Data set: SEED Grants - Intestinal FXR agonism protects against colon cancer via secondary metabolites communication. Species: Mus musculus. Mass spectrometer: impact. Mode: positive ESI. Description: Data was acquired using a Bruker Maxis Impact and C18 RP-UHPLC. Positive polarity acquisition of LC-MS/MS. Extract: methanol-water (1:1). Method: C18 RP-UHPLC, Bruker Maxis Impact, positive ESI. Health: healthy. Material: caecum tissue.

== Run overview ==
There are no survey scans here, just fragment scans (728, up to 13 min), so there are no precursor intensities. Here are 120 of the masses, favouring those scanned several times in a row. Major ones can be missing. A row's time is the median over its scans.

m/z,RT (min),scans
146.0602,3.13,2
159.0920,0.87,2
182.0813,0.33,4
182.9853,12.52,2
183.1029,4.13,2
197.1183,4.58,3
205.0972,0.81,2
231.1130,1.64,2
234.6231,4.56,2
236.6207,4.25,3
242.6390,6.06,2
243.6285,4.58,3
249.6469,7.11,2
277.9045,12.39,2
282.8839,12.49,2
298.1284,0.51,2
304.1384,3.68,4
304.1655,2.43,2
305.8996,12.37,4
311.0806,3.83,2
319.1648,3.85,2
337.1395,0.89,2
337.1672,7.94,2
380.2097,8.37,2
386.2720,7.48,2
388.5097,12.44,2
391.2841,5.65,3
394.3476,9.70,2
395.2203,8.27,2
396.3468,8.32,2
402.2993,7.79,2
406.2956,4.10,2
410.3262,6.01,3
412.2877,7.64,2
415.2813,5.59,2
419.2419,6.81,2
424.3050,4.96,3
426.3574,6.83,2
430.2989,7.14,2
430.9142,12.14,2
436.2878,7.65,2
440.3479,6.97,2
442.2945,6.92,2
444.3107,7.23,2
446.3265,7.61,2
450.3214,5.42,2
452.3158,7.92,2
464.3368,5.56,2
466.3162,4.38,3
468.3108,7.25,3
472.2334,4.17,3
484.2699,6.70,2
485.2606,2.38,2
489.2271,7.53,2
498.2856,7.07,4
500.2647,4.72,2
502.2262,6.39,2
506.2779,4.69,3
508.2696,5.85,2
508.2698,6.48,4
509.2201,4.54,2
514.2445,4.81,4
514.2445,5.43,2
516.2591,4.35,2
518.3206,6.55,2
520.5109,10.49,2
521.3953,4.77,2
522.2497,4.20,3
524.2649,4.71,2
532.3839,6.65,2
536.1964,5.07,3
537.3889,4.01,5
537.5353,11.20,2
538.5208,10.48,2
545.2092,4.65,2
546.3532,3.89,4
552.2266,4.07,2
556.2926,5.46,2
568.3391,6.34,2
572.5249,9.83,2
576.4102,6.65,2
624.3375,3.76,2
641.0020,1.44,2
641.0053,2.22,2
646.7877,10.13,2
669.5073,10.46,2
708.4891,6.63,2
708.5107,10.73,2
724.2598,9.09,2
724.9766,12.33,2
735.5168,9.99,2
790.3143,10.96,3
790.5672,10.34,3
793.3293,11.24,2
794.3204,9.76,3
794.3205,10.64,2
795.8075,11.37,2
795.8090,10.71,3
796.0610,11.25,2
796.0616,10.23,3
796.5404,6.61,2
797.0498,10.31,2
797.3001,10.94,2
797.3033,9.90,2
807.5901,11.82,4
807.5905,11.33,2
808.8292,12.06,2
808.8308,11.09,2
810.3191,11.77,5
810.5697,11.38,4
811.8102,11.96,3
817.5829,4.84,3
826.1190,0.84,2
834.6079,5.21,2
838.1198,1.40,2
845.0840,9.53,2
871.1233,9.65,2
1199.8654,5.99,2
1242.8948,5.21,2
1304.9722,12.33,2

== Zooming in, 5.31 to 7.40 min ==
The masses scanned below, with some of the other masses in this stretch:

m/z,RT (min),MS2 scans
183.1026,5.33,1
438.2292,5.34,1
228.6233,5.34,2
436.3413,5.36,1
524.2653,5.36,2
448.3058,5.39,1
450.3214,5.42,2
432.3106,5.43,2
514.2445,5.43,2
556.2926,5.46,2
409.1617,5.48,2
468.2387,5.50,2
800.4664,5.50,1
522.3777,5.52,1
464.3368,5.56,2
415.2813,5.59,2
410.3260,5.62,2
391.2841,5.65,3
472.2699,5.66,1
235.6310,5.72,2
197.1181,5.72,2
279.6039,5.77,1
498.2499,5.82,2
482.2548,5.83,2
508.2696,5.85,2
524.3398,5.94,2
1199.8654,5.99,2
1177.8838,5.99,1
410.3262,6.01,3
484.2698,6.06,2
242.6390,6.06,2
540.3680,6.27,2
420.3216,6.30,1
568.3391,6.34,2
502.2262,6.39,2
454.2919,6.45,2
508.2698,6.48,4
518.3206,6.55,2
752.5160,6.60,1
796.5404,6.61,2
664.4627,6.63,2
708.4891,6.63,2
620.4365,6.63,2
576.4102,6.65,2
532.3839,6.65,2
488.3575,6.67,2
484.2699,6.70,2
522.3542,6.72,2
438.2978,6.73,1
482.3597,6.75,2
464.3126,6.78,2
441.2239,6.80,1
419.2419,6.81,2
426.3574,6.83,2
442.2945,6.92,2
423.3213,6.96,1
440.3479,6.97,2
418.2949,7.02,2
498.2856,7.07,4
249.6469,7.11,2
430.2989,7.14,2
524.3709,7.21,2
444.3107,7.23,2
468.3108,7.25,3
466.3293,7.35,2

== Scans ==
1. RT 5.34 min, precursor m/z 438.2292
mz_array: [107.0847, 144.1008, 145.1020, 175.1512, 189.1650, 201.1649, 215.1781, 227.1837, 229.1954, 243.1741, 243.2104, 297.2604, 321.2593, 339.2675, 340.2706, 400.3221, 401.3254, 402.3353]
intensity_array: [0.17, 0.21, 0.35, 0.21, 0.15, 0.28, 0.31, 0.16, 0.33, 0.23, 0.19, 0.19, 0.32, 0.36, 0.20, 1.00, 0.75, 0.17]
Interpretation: Unassigned.

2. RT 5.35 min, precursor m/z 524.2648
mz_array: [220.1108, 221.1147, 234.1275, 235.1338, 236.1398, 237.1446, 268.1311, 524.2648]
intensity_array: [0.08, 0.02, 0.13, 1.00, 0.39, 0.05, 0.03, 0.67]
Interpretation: Best ion formula, uncertain: C30H38NO7+. This scan alone may not settle the call.
Structure candidates for C30H37NO7 [M+H]+, most likely first:
  COC1=CCC2(C)C3(C)c4[nH]c5ccccc5c4CC3CCC2(O)C12CC(=O)C(O)(C(C)(C)OC(C)=O)O2 29%
  something else 71%
Peak assignments:
  234.1275 C17H16N+
  235.1338 C14H19O3+
  524.2648 C30H38NO7+ precursor

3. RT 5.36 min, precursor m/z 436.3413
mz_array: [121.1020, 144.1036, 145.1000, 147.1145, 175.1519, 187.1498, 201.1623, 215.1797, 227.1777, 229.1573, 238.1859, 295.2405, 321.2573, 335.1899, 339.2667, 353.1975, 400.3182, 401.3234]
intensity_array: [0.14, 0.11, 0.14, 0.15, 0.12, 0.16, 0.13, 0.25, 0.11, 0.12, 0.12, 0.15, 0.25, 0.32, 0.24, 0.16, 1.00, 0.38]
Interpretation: The ion is C26H46NO4+. This scan alone may not settle the call.

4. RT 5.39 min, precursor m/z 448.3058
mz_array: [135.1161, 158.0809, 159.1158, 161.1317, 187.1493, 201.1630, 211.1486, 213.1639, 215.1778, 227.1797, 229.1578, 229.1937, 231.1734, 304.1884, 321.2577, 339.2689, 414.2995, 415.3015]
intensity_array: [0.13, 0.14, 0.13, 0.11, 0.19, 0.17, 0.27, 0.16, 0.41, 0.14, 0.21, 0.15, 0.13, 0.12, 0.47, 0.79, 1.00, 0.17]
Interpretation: The ion is C26H42NO5+.
Peak assignments:
  135.1161 C10H15+
  158.0809 C7H12NO3+
  161.1317 C12H17+
  201.1630 C15H21+
  211.1486 C16H19+
  213.1639 C16H21+
  227.1797 C17H23+
  229.1578 C16H21O+
  231.1734 C16H23O+
  321.2577 C24H33+
  339.2689 C24H35O+

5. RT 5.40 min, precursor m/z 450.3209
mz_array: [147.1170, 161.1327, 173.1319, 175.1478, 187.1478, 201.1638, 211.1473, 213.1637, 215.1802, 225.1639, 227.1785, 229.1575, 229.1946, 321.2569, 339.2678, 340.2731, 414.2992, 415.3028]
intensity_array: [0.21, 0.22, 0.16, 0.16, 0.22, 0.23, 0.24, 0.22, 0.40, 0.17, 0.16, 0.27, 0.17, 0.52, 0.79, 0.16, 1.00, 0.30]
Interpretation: Likely Glycoursodeoxycholic acid, CC(CCC(=O)NCC(=O)O)C1CCC2C3C(O)CC4CC(O)CCC4(C)C3CCC12C (C26H43NO5, [M+H]+). Likely class: Steroids and steroid derivatives.
Structure candidates for C26H43NO5 [M+H]+, most likely first:
  Glycoursodeoxycholic acid, CC(CCC(=O)NCC(=O)O)C1CCC2C3C(O)CC4CC(O)CCC4(C)C3CCC12C 82%
  glycodeoxycholic acid, CC(CCC(=O)NCC(=O)O)C1CCC2C3CCC4CC(O)CCC4(C)C3CC(O)C12C 3%
  something else 15%
Peak assignments:
  147.1170 C11H15+
  161.1327 C12H17+
  173.1319 C13H17+
  175.1478 C13H19+
  187.1478 C14H19+
  201.1638 C15H21+
  211.1473 C16H19+
  213.1637 C16H21+
  215.1802 C16H23+
  225.1639 C17H21+
  227.1785 C17H23+
  229.1946 C17H25+
  321.2569 C24H33+
  339.2678 C24H35O+
  414.2992 C26H40NO3+ loss of 2 H2O

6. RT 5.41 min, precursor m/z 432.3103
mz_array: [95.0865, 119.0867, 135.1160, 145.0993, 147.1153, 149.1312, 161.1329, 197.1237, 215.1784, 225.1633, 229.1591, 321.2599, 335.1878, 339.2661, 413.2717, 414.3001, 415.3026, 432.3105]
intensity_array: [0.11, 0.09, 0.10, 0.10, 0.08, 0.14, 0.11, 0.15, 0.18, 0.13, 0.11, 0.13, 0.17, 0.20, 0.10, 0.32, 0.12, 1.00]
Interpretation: The ion is C26H42NO4+.

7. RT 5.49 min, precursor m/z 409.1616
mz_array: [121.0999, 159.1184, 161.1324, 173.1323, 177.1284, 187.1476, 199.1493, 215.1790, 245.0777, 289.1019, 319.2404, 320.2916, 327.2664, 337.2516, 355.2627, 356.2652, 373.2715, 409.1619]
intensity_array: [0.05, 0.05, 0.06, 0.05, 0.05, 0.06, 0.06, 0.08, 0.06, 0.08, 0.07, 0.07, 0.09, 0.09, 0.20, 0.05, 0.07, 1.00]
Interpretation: Best ion formula, uncertain: C22H26NaO6+. This scan alone may not settle the call.

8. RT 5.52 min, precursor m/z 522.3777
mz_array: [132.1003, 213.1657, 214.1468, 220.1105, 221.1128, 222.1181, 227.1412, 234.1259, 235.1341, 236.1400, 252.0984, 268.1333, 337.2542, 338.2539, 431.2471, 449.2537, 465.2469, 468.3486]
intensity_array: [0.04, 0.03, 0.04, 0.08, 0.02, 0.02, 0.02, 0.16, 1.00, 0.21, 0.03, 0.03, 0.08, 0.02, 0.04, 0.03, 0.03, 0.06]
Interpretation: Best ion formula, uncertain: C30H52NO6+.

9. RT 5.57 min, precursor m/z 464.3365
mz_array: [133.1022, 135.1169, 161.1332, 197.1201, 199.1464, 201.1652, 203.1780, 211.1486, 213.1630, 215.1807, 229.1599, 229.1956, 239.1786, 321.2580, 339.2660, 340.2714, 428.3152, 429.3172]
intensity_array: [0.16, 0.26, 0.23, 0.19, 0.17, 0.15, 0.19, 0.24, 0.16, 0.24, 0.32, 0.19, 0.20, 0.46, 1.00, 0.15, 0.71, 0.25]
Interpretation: The ion is C27H46NO5+.

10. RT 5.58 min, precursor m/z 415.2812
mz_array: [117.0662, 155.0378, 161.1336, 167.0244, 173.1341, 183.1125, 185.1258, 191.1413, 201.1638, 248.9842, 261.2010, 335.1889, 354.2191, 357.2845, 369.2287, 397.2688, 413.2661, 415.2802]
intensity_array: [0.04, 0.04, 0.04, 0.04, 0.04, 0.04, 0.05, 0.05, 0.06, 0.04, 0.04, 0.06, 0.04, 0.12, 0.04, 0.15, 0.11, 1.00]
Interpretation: Best ion formula, uncertain: C24H40NaO4+.

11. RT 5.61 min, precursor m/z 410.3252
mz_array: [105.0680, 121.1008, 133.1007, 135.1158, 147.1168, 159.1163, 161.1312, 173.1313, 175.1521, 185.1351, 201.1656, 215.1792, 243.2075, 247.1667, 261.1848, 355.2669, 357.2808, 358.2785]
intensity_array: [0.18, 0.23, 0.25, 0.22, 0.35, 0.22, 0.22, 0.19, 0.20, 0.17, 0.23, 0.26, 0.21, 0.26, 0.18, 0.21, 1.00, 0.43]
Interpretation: Best ion formula, uncertain: C24H44NO4+.

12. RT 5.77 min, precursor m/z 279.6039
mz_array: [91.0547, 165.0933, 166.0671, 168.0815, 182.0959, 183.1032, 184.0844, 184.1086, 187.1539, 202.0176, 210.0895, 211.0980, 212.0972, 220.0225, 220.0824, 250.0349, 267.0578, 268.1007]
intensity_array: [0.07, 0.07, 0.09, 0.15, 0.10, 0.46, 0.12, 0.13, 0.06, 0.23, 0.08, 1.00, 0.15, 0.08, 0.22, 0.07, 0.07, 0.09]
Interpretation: No annotation.

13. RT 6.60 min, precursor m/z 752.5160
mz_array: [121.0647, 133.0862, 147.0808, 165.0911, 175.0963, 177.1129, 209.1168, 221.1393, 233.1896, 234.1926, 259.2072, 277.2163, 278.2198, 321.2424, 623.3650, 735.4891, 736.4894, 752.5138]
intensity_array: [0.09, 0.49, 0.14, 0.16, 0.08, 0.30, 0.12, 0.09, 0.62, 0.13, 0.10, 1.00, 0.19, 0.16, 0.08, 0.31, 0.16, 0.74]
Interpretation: C38H74NO13+; most likely C38H70O13 as [M+NH4]+. No structure assigned.
Structure candidates for C38H70O13 [M+NH4]+, most likely first:
  CC(C)(C)CC(C)(C)c1ccc(OCCOCCOCCOCCOCCOCCOCCOCCOCCOCCOCCOCCO)cc1 48%
  CCCCCCCCc1ccc(OCCOCCOCCOCCOCCOCCOCCOCCOCCOCCOCCOCCO)cc1 12%
  something else 40%
Peak assignments:
  121.0647 C8H9O+
  133.0862 C6H13O3+
  147.0808 C10H11O+
  165.0911 C10H13O2+
  175.0963 C8H15O4+
  177.1129 C8H17O4+
  209.1168 C12H17O3+
  221.1393 C10H21O5+
  233.1896 C16H25O+
  277.2163 C18H29O2+
  321.2424 C20H33O3+
  623.3650 C30H55O13+
  735.4891 C38H71O13+ loss of NH3
  752.5138 C38H74NO13+ precursor

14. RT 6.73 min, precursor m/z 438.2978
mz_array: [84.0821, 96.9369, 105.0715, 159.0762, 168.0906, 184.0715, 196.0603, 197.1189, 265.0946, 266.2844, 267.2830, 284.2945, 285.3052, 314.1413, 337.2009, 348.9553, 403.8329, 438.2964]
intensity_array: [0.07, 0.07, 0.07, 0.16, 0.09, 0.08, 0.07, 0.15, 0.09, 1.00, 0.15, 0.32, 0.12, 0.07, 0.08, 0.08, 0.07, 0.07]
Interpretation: Tentatively the lipid LPE O-16:1 (C21H44NO6P, [M+H]+).
Peak assignments:
  266.2844 C18H36N+
  284.2945 C18H38NO+
  438.2964 C21H45NO6P+ precursor

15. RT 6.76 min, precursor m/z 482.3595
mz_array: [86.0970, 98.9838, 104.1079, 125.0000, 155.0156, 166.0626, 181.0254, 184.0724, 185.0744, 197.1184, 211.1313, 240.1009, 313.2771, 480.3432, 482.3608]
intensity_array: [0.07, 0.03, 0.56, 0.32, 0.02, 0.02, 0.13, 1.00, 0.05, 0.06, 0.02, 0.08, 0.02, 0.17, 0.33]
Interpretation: Likely the lipid LPC O-16:0 (C24H52NO6P, [M+H]+).
Peak assignments:
  86.0970 C5H12N+
  104.1079 C5H14NO+
  125.0000 C2H6O4P+
  181.0254 C5H10O5P+
  184.0724 C5H15NO4P+
  482.3608 C24H53NO6P+ precursor

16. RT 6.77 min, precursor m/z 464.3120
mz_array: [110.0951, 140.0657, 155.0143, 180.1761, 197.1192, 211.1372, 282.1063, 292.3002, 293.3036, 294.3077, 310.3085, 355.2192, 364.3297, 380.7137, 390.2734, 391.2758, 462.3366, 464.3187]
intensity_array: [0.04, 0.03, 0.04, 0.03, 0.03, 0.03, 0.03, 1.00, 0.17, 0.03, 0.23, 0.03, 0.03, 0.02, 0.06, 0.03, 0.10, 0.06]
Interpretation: C23H47NO6P+; most likely C23H46NO6P as [M+H]+. No structure assigned. Likely class: Glycerophospholipids. This scan alone may not settle the call.
Peak assignments:
  292.3002 C20H38N+
  464.3187 C23H47NO6P+ precursor

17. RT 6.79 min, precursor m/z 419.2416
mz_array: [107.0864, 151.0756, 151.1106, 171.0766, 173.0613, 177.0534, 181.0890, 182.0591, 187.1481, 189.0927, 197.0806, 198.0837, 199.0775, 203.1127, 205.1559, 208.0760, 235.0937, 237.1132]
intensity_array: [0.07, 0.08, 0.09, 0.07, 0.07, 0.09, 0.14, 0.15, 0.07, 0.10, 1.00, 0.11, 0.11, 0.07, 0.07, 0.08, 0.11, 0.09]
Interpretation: Best ion formula, uncertain: C24H35O6+.
Peak assignments:
  107.0864 C8H11+
  151.0756 C9H11O2+
  187.1481 C14H19+
  197.0806 C10H13O4+
  237.1132 C13H17O4+

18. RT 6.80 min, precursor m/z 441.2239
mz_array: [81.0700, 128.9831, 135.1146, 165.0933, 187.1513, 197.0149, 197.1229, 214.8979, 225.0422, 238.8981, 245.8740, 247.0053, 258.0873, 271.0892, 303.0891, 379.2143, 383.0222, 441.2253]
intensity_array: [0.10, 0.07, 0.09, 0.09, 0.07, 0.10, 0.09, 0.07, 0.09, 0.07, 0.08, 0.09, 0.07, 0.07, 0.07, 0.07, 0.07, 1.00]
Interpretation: Best ion formula, uncertain: C24H34NaO6+. This ion alone may not settle the call.

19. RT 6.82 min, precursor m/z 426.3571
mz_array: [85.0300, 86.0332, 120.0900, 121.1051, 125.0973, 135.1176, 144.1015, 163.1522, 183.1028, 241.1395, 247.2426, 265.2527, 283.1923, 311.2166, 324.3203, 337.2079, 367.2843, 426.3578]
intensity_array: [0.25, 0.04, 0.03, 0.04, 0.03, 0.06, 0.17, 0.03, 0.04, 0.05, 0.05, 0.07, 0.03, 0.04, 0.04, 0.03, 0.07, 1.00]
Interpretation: The ion is C25H48NO4+.

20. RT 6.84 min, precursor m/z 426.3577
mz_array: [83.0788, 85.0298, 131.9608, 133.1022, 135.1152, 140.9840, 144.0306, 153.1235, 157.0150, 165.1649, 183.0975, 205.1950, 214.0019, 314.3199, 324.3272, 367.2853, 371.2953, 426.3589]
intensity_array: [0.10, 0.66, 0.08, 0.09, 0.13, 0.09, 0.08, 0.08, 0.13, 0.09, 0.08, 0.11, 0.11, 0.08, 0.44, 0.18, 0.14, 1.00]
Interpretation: acylcarnitine; CAR 18:1; C25H47NO4; [M+H]+.
Peak assignments:
  133.1022 C10H13+
  205.1950 C15H25+
  324.3272 C21H42NO+
  367.2853 C22H39O4+ loss of C3H9N
  426.3589 C25H48NO4+ precursor

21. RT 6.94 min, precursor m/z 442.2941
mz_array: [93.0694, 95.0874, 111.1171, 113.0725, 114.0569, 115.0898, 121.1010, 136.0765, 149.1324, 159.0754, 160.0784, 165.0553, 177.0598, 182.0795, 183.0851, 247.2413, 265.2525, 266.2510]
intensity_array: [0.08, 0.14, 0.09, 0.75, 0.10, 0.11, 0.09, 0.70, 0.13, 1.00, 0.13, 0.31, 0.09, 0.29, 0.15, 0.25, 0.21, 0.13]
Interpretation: The ion is C27H40NO4+. This scan alone may not settle the call. Some main peaks are unassigned, so the spectrum may be mixed.

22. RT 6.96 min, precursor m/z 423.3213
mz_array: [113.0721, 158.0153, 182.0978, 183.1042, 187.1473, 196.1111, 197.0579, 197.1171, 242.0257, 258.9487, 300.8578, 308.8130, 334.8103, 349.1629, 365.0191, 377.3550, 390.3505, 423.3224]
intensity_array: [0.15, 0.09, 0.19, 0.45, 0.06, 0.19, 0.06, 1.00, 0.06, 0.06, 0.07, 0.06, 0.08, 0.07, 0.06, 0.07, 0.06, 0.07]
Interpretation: Best ion formula, uncertain: C24H43N2O4+. This ion alone may not settle the call.
Peak assignments:
  183.1042 C13H13N+•
  187.1473 C14H19+
  197.1171 C11H17O3+
  423.3224 C24H43N2O4+ precursor

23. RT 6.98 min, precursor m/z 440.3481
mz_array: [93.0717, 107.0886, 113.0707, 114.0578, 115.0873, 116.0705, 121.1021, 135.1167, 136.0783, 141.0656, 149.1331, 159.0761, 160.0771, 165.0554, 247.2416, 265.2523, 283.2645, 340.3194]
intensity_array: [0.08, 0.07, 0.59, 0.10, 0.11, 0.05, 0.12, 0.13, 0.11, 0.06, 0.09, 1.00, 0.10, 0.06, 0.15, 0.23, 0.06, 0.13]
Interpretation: Lipid FA 18:1 amide of citrulline (C24H45N3O4, [M+H]+), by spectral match. Class: N-acyl amide.
Peak assignments:
  113.0707 C5H9N2O+
  115.0873 C5H11N2O+
  116.0705 C5H10NO2+
  121.1021 C9H13+
  135.1167 C10H15+
  141.0656 C6H9N2O2+
  149.1331 C11H17+
  159.0761 C6H11N2O3+
  247.2416 C18H31+
  265.2523 C18H33O+

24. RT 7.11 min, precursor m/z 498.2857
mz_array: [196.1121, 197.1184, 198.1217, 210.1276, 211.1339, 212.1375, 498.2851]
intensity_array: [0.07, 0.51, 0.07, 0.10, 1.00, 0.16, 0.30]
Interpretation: The ion is C24H45NNaO6S+. This ion alone may not settle the call.
Peak assignments:
  196.1121 C14H14N+
  210.1276 C15H16N+
  211.1339 C12H19O3+
  498.2851 C24H45NNaO6S+ precursor

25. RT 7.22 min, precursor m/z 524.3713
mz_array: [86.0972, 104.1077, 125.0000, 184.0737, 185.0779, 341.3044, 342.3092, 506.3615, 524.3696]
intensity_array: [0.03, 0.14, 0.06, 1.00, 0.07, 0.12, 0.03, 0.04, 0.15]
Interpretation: [M+H]+ of LPC 18:0, C26H54NO7P (rule-based lipid annotation).
Peak assignments:
  104.1077 C5H14NO+
  125.0000 C2H6O4P+
  184.0737 C5H15NO4P+
  341.3044 C21H41O3+
  506.3615 C26H53NO6P+ loss of H2O
  524.3696 C26H55NO7P+ precursor

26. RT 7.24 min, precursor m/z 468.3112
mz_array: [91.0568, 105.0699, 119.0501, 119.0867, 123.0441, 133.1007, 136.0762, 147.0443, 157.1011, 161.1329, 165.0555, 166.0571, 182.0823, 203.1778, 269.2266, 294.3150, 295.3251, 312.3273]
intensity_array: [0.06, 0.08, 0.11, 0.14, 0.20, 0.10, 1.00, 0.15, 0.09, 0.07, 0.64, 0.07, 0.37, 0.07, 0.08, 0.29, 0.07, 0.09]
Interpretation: Lipid FA 20:4 amide of tyrosine (C29H41NO4, [M+H]+), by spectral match. Class: N-acyl amide.
Peak assignments:
  105.0699 C8H9+
  119.0501 C8H7O+
  123.0441 C7H7O2+
  133.1007 C10H13+
  136.0762 C8H10NO+
  147.0443 C9H7O2+
  157.1011 C12H13+
  161.1329 C12H17+
  165.0555 C9H9O3+
  269.2266 C20H29+

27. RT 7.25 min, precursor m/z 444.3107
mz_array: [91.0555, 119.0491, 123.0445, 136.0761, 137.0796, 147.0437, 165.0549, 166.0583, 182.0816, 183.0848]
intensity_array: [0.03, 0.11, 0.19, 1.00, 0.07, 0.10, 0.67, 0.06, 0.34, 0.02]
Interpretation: Lipid FA 18:2 amide of tyrosine (C27H41NO4, [M+H]+), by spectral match.
Peak assignments:
  119.0491 C8H7O+
  123.0445 C7H7O2+
  136.0761 C8H10NO+
  147.0437 C9H7O2+
  165.0549 C9H9O3+
  182.0816 C9H12NO3+

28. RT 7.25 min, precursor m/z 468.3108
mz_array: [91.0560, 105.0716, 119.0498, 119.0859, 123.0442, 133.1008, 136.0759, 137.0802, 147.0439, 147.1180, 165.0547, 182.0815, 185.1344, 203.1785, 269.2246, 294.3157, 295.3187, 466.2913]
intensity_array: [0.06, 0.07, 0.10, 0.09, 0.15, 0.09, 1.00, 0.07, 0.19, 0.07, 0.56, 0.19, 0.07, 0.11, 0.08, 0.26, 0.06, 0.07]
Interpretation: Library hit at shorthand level: FA 20:4 amide of tyrosine | C29H41NO4 | [M+H]+. Class: N-acyl amide.
Peak assignments:
  119.0498 C8H7O+
  119.0859 C9H11+
  123.0442 C7H7O2+
  133.1008 C10H13+
  136.0759 C8H10NO+
  147.0439 C9H7O2+
  165.0547 C9H9O3+
  182.0815 C9H12NO3+

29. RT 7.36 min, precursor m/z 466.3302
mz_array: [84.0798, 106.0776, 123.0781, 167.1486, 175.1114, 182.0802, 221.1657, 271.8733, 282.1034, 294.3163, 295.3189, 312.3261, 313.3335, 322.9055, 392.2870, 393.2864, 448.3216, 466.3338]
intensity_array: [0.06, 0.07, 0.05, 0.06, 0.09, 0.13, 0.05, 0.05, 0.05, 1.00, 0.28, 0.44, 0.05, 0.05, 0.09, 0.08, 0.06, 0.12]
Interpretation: C23H49NO6P+; most likely C23H48NO6P as [M+H]+. No structure assigned. Likely class: Glycerophospholipids.
Structure candidates for C23H48NO6P [M+H]+, most likely first:
  CCCCCCCCC=CCCCCCCCCNCCOP(=O)(O)OCC(O)CO (in silico) 9%
  something else 91%
Peak assignments:
  175.1114 C12H15O+
  182.0802 C9H12NO3+
  294.3163 C20H40N+
  312.3261 C20H42NO+
  466.3338 C23H49NO6P+ precursor

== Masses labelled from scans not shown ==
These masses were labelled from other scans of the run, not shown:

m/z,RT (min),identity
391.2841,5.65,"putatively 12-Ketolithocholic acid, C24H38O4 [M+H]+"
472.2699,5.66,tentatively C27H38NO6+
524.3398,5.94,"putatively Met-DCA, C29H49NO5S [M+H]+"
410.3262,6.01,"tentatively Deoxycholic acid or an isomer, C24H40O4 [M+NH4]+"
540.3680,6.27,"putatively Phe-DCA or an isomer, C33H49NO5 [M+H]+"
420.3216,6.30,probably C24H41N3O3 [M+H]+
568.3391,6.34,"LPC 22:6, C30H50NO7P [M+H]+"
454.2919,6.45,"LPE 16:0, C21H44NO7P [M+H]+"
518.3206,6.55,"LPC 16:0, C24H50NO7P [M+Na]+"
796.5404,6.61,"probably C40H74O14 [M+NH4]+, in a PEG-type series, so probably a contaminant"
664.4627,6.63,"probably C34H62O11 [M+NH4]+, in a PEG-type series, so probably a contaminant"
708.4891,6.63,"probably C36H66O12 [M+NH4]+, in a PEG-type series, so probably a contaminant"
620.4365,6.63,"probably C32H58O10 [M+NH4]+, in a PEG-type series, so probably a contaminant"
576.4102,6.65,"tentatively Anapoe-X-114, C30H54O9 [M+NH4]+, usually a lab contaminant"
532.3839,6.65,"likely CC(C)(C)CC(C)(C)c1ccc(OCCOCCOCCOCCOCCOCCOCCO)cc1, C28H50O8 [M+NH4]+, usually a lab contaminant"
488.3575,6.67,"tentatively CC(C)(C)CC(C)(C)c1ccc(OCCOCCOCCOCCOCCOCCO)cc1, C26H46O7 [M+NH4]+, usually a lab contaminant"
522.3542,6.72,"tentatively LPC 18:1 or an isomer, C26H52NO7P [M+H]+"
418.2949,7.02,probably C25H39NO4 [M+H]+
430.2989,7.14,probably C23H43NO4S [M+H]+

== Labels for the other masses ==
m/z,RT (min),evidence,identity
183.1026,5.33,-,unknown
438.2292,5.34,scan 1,unknown
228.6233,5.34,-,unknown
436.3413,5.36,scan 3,probably C26H46NO4+
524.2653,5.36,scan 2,tentatively C30H38NO7+
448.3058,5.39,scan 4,C26H42NO5+
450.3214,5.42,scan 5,"likely Glycoursodeoxycholic acid, C26H43NO5 [M+H]+"
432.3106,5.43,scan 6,probably C26H42NO4+
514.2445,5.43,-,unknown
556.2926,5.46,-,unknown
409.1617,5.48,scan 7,tentatively C22H26NaO6+
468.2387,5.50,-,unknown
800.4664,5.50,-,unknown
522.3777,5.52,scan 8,tentatively C30H52NO6+
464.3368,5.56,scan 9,probably C27H46NO5+
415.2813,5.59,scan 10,tentatively C24H40NaO4+
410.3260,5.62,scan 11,tentatively C24H44NO4+
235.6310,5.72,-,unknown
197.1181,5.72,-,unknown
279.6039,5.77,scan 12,unknown
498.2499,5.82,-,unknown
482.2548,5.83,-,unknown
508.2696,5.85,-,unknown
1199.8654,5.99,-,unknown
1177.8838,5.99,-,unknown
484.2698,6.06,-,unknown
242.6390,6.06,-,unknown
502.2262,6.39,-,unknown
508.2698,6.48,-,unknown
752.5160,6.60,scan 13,"probably C38H70O13 [M+NH4]+, in a PEG-type series, so probably a contaminant"
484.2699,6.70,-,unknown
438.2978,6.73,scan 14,"tentatively LPE O-16:1, C21H44NO6P [M+H]+"
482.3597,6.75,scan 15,"likely LPC O-16:0, C24H52NO6P [M+H]+"
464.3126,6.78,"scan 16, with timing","probably C23H46NO6P [M+H]+, though it may just be [M+K]+ of the molecule that gives 426.3574 (CAR 18:1)"
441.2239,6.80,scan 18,tentatively C24H34NaO6+
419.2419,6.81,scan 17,tentatively C24H35O6+
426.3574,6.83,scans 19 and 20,"CAR 18:1, C25H47NO4 [M+H]+"
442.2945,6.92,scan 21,probably C27H40NO4+ (the spectrum may be mixed)
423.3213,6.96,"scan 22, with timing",probably [M+H-NH3]+ of the molecule that gives 440.3479 (putatively FA 18:1 amide of citrulline)
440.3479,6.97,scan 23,"putatively FA 18:1 amide of citrulline, C24H45N3O4 [M+H]+"
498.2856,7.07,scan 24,probably C24H45NNaO6S+
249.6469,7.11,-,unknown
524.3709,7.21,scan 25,"LPC 18:0, C26H54NO7P [M+H]+"
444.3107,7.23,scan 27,"putatively FA 18:2 amide of tyrosine, C27H41NO4 [M+H]+"
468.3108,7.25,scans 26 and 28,"putatively FA 20:4 amide of tyrosine, C29H41NO4 [M+H]+"
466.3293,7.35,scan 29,probably C23H48NO6P [M+H]+

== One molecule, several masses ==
- At 6.97 min, 2 masses probably come from one molecule, putatively FA 18:1 amide of citrulline (C24H45N3O4): 440.3479 [M+H]+ and 423.3213 [M+H-NH3]+.